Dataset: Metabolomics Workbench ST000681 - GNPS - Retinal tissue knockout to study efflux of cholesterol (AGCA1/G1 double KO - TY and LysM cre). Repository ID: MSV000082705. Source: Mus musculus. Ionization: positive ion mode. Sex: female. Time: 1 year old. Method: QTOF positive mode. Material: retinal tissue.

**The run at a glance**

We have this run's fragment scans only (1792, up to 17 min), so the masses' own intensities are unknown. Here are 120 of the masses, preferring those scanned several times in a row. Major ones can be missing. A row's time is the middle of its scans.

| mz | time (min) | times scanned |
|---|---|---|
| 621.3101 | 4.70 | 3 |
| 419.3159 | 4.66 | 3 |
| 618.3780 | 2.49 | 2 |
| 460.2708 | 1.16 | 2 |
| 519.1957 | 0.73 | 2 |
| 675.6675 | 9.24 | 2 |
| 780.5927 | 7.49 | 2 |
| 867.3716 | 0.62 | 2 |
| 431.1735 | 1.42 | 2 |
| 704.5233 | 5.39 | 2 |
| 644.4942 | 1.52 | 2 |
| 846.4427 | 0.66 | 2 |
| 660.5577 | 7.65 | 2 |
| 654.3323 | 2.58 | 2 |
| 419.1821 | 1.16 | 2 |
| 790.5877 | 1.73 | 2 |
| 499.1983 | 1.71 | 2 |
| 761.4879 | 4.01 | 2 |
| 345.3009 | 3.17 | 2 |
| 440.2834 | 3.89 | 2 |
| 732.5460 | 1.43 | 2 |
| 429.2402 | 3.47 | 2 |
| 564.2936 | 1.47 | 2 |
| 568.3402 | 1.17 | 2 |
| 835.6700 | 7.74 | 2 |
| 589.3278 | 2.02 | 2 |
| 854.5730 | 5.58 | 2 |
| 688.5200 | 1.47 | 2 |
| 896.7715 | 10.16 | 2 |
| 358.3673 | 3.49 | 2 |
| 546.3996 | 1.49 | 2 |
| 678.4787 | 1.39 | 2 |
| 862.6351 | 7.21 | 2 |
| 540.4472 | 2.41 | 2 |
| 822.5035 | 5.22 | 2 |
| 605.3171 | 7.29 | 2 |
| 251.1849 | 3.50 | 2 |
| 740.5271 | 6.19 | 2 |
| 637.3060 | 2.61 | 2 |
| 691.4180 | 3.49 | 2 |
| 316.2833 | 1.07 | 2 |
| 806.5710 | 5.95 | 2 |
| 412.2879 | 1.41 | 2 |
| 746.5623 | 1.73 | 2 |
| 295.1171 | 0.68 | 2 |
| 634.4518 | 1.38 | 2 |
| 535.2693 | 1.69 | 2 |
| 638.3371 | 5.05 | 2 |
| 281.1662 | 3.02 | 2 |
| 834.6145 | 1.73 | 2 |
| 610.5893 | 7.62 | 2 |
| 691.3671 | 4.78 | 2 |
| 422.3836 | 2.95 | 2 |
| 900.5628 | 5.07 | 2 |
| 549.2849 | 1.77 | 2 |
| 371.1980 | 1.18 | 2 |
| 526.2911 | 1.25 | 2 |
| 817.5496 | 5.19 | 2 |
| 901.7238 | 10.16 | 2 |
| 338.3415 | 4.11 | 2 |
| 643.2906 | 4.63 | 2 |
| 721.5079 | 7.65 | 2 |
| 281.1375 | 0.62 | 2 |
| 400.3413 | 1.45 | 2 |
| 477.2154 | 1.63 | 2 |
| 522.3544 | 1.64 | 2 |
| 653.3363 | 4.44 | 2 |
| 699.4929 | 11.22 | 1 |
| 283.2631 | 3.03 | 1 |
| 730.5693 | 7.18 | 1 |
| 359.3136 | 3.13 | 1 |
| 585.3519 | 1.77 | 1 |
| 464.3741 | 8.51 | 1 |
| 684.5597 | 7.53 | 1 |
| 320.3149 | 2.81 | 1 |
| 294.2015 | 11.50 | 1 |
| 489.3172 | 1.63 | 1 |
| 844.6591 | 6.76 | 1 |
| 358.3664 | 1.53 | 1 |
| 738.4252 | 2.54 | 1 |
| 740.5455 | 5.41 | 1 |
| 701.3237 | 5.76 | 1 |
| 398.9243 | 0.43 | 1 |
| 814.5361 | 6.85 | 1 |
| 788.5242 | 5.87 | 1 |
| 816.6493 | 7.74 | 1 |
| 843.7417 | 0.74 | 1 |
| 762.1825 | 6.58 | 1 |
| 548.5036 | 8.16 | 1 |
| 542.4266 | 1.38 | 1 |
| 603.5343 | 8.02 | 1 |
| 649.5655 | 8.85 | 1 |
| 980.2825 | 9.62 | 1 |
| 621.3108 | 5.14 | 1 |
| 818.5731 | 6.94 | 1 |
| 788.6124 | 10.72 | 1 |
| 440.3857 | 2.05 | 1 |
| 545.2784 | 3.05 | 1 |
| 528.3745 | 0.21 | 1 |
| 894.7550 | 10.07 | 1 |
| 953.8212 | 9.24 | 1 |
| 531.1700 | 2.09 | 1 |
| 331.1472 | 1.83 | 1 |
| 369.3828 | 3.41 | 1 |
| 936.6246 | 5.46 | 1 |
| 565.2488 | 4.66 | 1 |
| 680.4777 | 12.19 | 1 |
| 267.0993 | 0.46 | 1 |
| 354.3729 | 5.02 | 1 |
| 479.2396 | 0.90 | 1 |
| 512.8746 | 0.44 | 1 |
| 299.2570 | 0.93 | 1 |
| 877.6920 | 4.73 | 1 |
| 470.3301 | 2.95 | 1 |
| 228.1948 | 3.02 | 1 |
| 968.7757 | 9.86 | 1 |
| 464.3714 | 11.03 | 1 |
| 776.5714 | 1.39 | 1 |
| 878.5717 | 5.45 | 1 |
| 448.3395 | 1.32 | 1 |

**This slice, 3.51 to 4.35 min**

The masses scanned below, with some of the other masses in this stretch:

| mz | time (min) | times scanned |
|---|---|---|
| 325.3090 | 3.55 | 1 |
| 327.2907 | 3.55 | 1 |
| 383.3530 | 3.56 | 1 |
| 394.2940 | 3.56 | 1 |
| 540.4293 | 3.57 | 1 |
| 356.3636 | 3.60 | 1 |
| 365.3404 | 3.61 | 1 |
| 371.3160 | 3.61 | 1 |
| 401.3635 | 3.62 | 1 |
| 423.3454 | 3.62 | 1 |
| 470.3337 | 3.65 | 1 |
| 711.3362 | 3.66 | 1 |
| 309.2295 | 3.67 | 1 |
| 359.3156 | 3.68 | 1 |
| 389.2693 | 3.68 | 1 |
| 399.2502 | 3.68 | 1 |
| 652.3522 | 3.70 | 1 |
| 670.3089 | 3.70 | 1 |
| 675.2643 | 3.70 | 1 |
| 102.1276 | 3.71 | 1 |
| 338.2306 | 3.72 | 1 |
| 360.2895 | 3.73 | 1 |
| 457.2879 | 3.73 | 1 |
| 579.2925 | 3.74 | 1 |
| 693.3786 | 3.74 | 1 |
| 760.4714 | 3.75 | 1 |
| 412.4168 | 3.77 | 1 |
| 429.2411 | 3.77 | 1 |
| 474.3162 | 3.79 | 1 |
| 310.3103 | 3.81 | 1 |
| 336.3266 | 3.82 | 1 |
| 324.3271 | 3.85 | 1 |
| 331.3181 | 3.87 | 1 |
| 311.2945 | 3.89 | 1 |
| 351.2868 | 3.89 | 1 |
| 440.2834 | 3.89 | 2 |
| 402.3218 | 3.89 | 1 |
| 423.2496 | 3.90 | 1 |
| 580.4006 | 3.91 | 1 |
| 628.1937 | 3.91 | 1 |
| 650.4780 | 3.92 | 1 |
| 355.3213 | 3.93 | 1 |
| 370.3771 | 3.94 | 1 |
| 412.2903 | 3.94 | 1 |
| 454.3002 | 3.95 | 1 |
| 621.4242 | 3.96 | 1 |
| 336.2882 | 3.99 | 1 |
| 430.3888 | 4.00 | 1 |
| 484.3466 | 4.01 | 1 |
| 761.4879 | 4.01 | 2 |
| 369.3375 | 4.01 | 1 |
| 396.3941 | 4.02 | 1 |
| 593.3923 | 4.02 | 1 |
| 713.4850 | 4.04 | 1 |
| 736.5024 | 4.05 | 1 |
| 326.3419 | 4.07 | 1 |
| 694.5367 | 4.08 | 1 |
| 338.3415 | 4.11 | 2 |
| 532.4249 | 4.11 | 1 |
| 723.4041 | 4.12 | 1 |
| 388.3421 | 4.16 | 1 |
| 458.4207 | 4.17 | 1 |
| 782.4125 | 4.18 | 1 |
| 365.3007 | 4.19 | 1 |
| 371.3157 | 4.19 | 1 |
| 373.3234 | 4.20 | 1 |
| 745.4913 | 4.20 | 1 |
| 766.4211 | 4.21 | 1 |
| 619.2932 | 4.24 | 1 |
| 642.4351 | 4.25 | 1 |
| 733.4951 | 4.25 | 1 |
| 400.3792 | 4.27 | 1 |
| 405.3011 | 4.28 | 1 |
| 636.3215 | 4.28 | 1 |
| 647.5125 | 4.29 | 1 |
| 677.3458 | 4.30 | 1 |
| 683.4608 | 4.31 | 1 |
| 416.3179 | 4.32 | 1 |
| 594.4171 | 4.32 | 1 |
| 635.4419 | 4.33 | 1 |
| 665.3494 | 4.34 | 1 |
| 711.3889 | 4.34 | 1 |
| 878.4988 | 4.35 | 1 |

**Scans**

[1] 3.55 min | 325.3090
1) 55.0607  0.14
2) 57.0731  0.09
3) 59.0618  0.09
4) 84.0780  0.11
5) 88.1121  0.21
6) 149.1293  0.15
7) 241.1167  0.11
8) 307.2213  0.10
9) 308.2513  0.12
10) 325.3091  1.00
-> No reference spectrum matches. No confident formula. Low-mass fragments fit 88.1121 C5H14N+.

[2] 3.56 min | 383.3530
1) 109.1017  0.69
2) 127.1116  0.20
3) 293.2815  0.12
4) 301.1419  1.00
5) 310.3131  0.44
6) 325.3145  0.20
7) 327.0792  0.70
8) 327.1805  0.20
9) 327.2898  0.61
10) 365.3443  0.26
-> Best ion formula, uncertain: C24H47O3+.

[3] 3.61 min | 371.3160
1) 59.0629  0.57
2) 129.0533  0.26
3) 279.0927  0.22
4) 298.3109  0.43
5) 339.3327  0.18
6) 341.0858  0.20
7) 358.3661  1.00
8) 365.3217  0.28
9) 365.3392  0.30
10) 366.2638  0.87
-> Best ion formula, uncertain: C22H43O4+. Another ion of the same compound would help confirm this. Much of the strong signal is not assigned to this ion.

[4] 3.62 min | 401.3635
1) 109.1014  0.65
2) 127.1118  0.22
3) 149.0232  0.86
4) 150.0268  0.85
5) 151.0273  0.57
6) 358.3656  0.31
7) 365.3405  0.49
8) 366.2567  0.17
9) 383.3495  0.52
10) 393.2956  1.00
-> C24H49O4+; most likely C24H48O4 as [M+H]+. No structure assigned. Much of the strong signal is not assigned to this ion.

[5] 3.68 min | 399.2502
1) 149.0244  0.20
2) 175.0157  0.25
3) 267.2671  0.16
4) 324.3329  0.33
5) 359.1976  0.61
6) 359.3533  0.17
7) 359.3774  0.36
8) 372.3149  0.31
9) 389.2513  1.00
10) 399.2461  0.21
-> Best ion formula, uncertain: C18H40O7P+. Much of the strong signal is not assigned to this ion.

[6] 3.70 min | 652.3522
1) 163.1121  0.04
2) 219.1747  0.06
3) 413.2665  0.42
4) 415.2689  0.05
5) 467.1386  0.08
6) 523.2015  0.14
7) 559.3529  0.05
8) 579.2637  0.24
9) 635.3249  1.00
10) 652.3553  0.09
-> Best ion formula, uncertain: C34H56NO7P2+. Confidence 0.57.
Peak formulas, by exact mass: 163.1121 = C11H15O+; 219.1747 = C15H23O+; 467.1386 = C22H29O7P2+; 523.2015 = C26H37O7P2+; 579.2637 = C30H45O7P2+; 635.3249 = C34H53O7P2+; 652.3553 = C34H56NO7P2+ precursor

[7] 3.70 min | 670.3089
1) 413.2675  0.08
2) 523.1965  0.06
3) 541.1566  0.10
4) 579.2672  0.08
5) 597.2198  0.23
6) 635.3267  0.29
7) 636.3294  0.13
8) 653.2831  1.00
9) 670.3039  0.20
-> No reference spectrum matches. Tentative formulas, best first: C32H48NO14+, score 0.54. The first would be C32H44O14 as [M+NH4]+. Assuming C32H48NO14+: assigned product ions: 653.2831 C32H45O14+, 597.2198 C28H37O14+, 541.1566 C24H29O14+, 523.1965 C29H31O9+, 413.2675 C26H37O4+. Neutral losses: NH3 to 653.2831.

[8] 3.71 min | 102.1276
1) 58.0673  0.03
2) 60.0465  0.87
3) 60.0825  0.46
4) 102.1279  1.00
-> Best ion formula, uncertain: C6H16N+. Much of the strong signal is not assigned to this ion.

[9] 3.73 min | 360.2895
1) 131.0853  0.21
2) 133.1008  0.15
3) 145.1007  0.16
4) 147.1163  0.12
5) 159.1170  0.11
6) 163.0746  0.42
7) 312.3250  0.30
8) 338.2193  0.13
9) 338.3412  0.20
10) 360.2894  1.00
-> The ion is C23H38NO2+. Confidence 0.97.
Peak formulas, by exact mass: 131.0853 = C10H11+; 133.1008 = C10H13+; 145.1007 = C11H13+; 147.1163 = C11H15+; 159.1170 = C12H15+; 163.0746 = C10H11O2+; 360.2894 = C23H38NO2+ precursor

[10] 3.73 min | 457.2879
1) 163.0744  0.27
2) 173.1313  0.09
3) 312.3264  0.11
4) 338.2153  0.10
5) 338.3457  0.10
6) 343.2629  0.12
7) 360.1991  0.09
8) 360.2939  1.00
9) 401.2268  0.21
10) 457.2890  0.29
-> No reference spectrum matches. No confident formula.

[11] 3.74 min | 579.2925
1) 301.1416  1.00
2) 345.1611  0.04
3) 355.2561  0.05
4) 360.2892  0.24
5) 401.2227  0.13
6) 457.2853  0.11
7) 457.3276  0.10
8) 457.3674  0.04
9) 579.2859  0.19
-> Best ion formula, uncertain: C32H44NaO8+. Confidence 0.56.

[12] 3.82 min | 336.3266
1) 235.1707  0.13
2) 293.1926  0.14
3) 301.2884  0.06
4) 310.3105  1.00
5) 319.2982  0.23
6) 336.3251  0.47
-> Best ion formula, uncertain: C22H42NO+. Confidence 0.65.
Peak formulas, by exact mass: 301.2884 = C22H37+; 310.3105 = C20H40NO+; 319.2982 = C22H39O+; 336.3251 = C22H42NO+ precursor

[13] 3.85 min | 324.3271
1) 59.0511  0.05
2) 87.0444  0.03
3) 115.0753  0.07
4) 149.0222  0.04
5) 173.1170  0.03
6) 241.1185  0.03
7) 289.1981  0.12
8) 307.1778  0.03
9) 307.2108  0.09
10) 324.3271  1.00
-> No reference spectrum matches. No confident formula. Low-mass fragments fit 87.0444 C4H7O2+.

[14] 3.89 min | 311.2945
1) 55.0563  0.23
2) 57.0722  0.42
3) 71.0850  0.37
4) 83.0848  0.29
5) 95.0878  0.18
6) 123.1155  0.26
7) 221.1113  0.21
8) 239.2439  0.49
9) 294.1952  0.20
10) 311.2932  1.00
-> C20H39O2+; most likely C20H38O2 as [M+H]+. No structure assigned.

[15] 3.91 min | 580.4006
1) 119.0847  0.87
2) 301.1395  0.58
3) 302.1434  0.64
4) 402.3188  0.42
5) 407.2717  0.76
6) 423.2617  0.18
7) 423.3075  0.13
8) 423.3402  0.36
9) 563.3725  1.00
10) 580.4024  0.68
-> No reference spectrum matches. No confident formula. Neutral losses: NH3 to 563.3725. Low-mass fragments fit 119.0847 C9H11+.

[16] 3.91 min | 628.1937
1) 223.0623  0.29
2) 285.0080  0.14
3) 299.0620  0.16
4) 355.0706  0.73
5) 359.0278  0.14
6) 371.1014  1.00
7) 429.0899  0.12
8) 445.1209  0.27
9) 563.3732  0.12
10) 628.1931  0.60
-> Likely siloxane background ion. Confidence 0.95.

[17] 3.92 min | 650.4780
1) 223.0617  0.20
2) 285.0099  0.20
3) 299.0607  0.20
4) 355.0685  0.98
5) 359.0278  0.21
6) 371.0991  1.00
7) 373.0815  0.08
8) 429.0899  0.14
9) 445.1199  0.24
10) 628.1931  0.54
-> Likely siloxane background ion. Confidence 0.95.

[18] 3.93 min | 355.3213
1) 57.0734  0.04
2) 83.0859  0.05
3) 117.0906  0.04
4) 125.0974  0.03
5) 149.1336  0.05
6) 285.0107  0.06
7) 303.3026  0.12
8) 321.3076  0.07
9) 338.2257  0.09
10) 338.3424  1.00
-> Best ion formula, uncertain: C22H43O3+. Much of the strong signal is not assigned to this ion.

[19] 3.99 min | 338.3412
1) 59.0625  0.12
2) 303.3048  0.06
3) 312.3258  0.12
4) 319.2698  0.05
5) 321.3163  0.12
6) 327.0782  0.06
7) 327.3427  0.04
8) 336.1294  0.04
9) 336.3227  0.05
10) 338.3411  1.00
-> Best ion formula, uncertain: C22H44NO+.

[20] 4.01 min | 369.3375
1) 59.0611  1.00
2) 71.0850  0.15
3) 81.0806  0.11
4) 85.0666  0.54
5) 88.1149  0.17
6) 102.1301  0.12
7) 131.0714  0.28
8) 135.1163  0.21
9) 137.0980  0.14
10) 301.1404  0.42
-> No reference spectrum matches. No confident formula. Low-mass fragments fit 135.1163 C10H15+, 71.0850 C5H11+, 59.0611 C2H7N2+.

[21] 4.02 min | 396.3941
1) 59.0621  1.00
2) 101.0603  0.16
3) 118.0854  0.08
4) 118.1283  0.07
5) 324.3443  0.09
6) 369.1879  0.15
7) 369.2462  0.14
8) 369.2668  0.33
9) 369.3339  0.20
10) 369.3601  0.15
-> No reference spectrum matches. No confident formula. Low-mass fragments fit 118.0854 C5H12NO2+, 101.0603 C5H9O2+.

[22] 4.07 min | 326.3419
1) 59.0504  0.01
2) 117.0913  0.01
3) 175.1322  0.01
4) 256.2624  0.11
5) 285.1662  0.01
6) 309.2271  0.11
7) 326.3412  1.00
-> C21H44NO+; most likely C21H43NO as [M+H]+. No structure assigned.

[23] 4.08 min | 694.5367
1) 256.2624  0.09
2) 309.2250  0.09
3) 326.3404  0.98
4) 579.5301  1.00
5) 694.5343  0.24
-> Best ion formula, uncertain: C37H77NO8P+.

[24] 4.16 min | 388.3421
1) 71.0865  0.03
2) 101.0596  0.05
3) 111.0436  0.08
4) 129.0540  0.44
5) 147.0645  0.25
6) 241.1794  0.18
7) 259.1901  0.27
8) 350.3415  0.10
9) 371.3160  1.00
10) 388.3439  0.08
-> The ion is C22H46NO4+. Confidence 1.00. Likely class: Fatty Acyls.
Peak formulas, by exact mass: 101.0596 = C5H9O2+; 111.0436 = C6H7O2+; 129.0540 = C6H9O3+; 147.0645 = C6H11O4+; 259.1901 = C14H27O4+; 371.3160 = C22H43O4+; 388.3439 = C22H46NO4+ precursor

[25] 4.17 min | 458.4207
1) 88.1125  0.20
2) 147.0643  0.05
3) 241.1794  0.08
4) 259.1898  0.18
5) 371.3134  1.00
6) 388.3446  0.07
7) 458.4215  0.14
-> C27H56NO4+; most likely C27H52O4 as [M+NH4]+. No structure assigned. Confidence 0.72.
Candidates for C27H52O4 [M+NH4]+, with the chance of each: 1-O-hexadecyl 6-O-pentan-2-yl hexanedioate, CCCCCCCCCCCCCCCCOC(=O)CCCCC(=O)OC(C)CCC, p=0.06; 1-O-hexadecyl 6-O-pentan-3-yl hexanedioate, CCCCCCCCCCCCCCCCOC(=O)CCCCC(=O)OC(CC)CC, p=0.04; none of these, p=0.90
Peak formulas, by exact mass: 147.0643 = C6H11O4+; 241.1794 = C14H25O3+; 259.1898 = C14H27O4+; 371.3134 = C22H43O4+; 388.3446 = C22H46NO4+; 458.4215 = C27H56NO4+ precursor

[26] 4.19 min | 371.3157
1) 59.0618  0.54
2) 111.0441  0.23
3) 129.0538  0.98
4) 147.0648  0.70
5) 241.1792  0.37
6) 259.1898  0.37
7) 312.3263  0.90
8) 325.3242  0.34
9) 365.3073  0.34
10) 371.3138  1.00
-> The ion is C22H43O4+. Confidence 0.98.
Peak formulas, by exact mass: 111.0441 = C6H7O2+; 129.0538 = C6H9O3+; 147.0648 = C6H11O4+; 241.1792 = C14H25O3+; 259.1898 = C14H27O4+; 371.3138 = C22H43O4+ precursor

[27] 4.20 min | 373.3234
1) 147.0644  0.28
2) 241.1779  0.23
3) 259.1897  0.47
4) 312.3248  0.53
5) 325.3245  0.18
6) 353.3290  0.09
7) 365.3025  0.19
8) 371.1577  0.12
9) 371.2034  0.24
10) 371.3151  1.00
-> Best ion formula, uncertain: C22H43O4+. The selected precursor is its M+2 isotope peak. Confidence 0.73.

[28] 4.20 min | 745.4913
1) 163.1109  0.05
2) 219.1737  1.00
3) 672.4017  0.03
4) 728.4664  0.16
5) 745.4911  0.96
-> [M+NH4]+ of C44H61N3O6; best candidate, uncertain: CC(C)(C)c1cc(Cn2c(=O)n(Cc3cc(C(C)(C)C)c(O)c(C(C)(C)C)c3)c(=O)n(Cc3cc(C(C)(C)C)c(O)c(C(C)(C)C)c3)c2=O)ccc1O. Confidence 0.67. Likely class: Benzene and substituted derivatives.
Candidates for C44H61N3O6 [M+NH4]+, with the chance of each: CC(C)(C)c1cc(Cn2c(=O)n(Cc3cc(C(C)(C)C)c(O)c(C(C)(C)C)c3)c(=O)n(Cc3cc(C(C)(C)C)c(O)c(C(C)(C)C)c3)c2=O)ccc1O, p=0.67; none of these, p=0.33
Peak formulas, by exact mass: 163.1109 = C11H15O+; 219.1737 = C15H23O+; 728.4664 = C44H62N3O6+; 745.4911 = C44H65N4O6+ precursor

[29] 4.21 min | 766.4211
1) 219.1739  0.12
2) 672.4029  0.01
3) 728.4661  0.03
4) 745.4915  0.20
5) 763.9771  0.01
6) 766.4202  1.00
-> Comes out with scan 28, and the two masses fit one molecule, C44H61N3O6, as [M+NH4]+ there and [M+K]+ here. That would make the ion C44H61KN3O6+.

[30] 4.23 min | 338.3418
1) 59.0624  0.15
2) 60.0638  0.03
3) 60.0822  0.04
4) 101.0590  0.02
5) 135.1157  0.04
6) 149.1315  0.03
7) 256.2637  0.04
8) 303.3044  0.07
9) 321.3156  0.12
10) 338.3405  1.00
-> The ion is C22H44NO+. Confidence 0.99. Likely class: Fatty Acyls.
Peak formulas, by exact mass: 149.1315 = C11H17+; 256.2637 = C16H34NO+; 303.3044 = C22H39+; 321.3156 = C22H41O+; 338.3405 = C22H44NO+ precursor

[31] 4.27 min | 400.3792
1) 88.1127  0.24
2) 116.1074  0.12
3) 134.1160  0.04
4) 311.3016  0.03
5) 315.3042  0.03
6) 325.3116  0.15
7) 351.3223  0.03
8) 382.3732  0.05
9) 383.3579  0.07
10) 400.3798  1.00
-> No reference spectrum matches. Tentative formulas, best first: C24H50NO3+, score 0.61. The first would be C24H49NO3 as [M+H]+. Assuming C24H50NO3+: fragment formulas: 325.3116 C21H41O2+, 315.3042 C23H39+, 116.1074 C6H14NO+, 88.1127 C5H14N+.

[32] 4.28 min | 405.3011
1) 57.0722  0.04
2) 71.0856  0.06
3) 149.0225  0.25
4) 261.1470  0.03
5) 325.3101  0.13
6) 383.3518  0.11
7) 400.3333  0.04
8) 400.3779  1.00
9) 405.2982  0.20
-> The ion is C25H41O4+. This scan alone may not settle the call. Much of the strong signal is not assigned to this ion.

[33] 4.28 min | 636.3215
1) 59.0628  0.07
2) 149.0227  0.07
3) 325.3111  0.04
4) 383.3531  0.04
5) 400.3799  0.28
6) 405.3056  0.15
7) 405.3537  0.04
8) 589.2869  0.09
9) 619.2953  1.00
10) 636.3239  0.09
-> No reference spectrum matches. Tentative formulas, best first: C33H52NO7P2+, score 0.09. Neutral losses: NH3 to 619.2953.

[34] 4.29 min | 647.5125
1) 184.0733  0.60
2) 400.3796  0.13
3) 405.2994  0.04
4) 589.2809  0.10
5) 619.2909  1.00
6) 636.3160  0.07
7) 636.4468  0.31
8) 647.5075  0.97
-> Lipid: SM 30:1;O2 (C35H71N2O6P, [M+H]+).
Peak formulas, by exact mass: 184.0733 = C5H15NO4P+; 400.3796 = C24H50NO3+; 647.5075 = C35H72N2O6P+ precursor

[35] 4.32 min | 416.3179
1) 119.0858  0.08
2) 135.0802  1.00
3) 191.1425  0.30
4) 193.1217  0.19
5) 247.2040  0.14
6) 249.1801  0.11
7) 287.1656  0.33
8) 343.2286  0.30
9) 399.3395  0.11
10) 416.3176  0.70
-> The ion is C26H42NO3+. Confidence 0.93. Likely class: Benzene and substituted derivatives.
Candidates for C26H38O3 [M+NH4]+, with the chance of each: CC(C)(C)c1ccc(OCCCOCCCOc2ccc(C(C)(C)C)cc2)cc1 (in silico), p=0.11; none of these, p=0.89
Peak formulas, by exact mass: 119.0858 = C9H11+; 135.0802 = C9H11O+; 191.1425 = C13H19O+; 193.1217 = C12H17O2+; 287.1656 = C18H23O3+; 343.2286 = C22H31O3+; 416.3176 = C26H42NO3+ precursor

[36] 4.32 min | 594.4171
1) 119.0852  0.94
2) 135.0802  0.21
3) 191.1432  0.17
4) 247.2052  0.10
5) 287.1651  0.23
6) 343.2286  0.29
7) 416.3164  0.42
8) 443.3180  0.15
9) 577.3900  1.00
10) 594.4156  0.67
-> Best ion formula, uncertain: C37H56NO5+. Confidence 0.51.
Peak formulas, by exact mass: 119.0852 = C9H11+; 135.0802 = C9H11O+; 191.1432 = C13H19O+; 247.2052 = C17H27O+; 287.1651 = C18H23O3+; 343.2286 = C22H31O3+; 416.3164 = C26H42NO3+; 577.3900 = C37H53O5+; 594.4156 = C37H56NO5+ precursor

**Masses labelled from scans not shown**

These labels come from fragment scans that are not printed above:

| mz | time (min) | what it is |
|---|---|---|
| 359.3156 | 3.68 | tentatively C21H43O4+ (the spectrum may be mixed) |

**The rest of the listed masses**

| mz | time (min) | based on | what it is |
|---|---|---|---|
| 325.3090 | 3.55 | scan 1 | no label |
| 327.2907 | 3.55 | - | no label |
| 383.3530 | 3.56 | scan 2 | tentatively C24H47O3+ |
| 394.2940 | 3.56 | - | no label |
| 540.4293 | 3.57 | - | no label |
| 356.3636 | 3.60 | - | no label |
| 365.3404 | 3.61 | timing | probably [M+H-2H2O]+ of the molecule that gives 401.3635 (C24H48O4) |
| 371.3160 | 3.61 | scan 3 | tentatively C22H43O4+ (the spectrum may be mixed) |
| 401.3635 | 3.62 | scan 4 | probably C24H48O4 [M+H]+ (the spectrum may be mixed) |
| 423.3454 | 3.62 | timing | probably [M+Na]+ of the molecule that gives 401.3635 (C24H48O4) |
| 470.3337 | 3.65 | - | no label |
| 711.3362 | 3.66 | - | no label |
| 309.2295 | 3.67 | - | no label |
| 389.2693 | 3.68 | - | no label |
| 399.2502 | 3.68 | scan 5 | tentatively C18H40O7P+ (the spectrum may be mixed) |
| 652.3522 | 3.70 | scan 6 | tentatively C34H56NO7P2+ |
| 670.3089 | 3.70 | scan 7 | no label |
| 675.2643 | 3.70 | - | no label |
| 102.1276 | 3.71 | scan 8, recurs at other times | tentatively C6H16N+ (the spectrum may be mixed) (perhaps background, or a peak's tail) |
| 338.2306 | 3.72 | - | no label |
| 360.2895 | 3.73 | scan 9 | C23H38NO2+ |
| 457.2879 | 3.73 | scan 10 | no label |
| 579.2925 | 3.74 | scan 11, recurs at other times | tentatively C32H44NaO8+ (perhaps background, or a peak's tail) |
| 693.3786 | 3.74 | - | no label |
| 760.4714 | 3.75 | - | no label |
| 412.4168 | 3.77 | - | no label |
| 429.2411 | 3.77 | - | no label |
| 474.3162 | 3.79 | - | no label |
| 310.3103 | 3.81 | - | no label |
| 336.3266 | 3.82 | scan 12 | tentatively C22H42NO+ |
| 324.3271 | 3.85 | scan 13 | no label |
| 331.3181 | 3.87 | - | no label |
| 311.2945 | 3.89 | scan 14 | probably C20H38O2 [M+H]+ |
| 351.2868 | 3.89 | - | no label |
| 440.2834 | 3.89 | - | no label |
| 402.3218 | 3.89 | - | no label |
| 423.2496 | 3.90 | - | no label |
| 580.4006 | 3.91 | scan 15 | no label |
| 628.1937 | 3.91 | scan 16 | probably a siloxane background ion |
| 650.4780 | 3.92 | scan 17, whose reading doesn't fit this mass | no label |
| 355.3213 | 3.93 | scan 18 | tentatively C22H43O3+ (the spectrum may be mixed) |
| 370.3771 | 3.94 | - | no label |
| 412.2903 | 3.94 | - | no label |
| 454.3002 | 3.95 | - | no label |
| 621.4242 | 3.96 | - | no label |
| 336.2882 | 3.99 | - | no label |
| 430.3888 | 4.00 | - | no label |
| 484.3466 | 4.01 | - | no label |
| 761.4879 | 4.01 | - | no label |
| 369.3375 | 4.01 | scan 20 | no label |
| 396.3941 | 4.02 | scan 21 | no label |
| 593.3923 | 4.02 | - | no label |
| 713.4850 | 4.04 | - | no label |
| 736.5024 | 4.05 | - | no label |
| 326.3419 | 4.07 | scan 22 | probably C21H43NO [M+H]+ |
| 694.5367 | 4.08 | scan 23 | tentatively C37H77NO8P+ |
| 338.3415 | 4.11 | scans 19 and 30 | tentatively C22H44NO+ |
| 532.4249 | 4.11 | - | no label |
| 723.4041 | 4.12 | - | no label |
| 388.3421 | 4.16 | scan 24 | C22H46NO4+ |
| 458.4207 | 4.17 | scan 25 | probably C27H52O4 [M+NH4]+ |
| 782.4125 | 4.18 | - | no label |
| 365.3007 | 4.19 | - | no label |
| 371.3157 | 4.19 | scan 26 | C22H43O4+ |
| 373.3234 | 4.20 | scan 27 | perhaps an isotope peak of C22H43O4+ |
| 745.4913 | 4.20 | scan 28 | tentatively CC(C)(C)c1cc(Cn2c(=O)n(Cc3cc(C(C)(C)C)c(O)c(C(C)(C)C)c3)c(=O)n(Cc3cc(C(C)(C)C)c(O)c(C(C)(C)C)c3)c2=O)ccc1O, C44H61N3O6 [M+NH4]+, usually a lab contaminant |
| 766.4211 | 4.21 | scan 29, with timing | probably [M+K]+ of the molecule that gives 745.4913 (C44H61N3O6), usually a lab contaminant |
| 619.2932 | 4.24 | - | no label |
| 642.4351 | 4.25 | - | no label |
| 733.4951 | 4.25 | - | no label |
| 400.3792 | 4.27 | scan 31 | no label |
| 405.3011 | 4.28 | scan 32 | probably C25H41O4+ (the spectrum may be mixed) |
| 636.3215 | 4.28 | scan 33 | no label |
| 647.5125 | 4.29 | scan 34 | SM 30:1;O2, C35H71N2O6P [M+H]+ |
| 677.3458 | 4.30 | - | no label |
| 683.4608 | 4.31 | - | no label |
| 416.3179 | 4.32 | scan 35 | C26H42NO3+ |
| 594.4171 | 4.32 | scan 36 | tentatively C37H56NO5+ |
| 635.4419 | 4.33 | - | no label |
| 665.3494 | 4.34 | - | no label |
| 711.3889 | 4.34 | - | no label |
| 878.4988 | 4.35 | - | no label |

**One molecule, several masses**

- At 3.62 min, 3 masses probably come from one molecule, C24H48O4: 401.3635 [M+H]+, 423.3454 [M+Na]+ and 365.3404 [M+H-2H2O]+.
- At 4.20 min, 2 masses probably come from one molecule, tentatively CC(C)(C)c1cc(Cn2c(=O)n(Cc3cc(C(C)(C)C)c(O)c(C(C)(C)C)c3)c(=O)n(Cc3cc(C(C)(C)C)c(O)c(C(C)(C)C)c3)c2=O)ccc1O (C44H61N3O6), usually a lab contaminant: 745.4913 [M+NH4]+ and 766.4211 [M+K]+.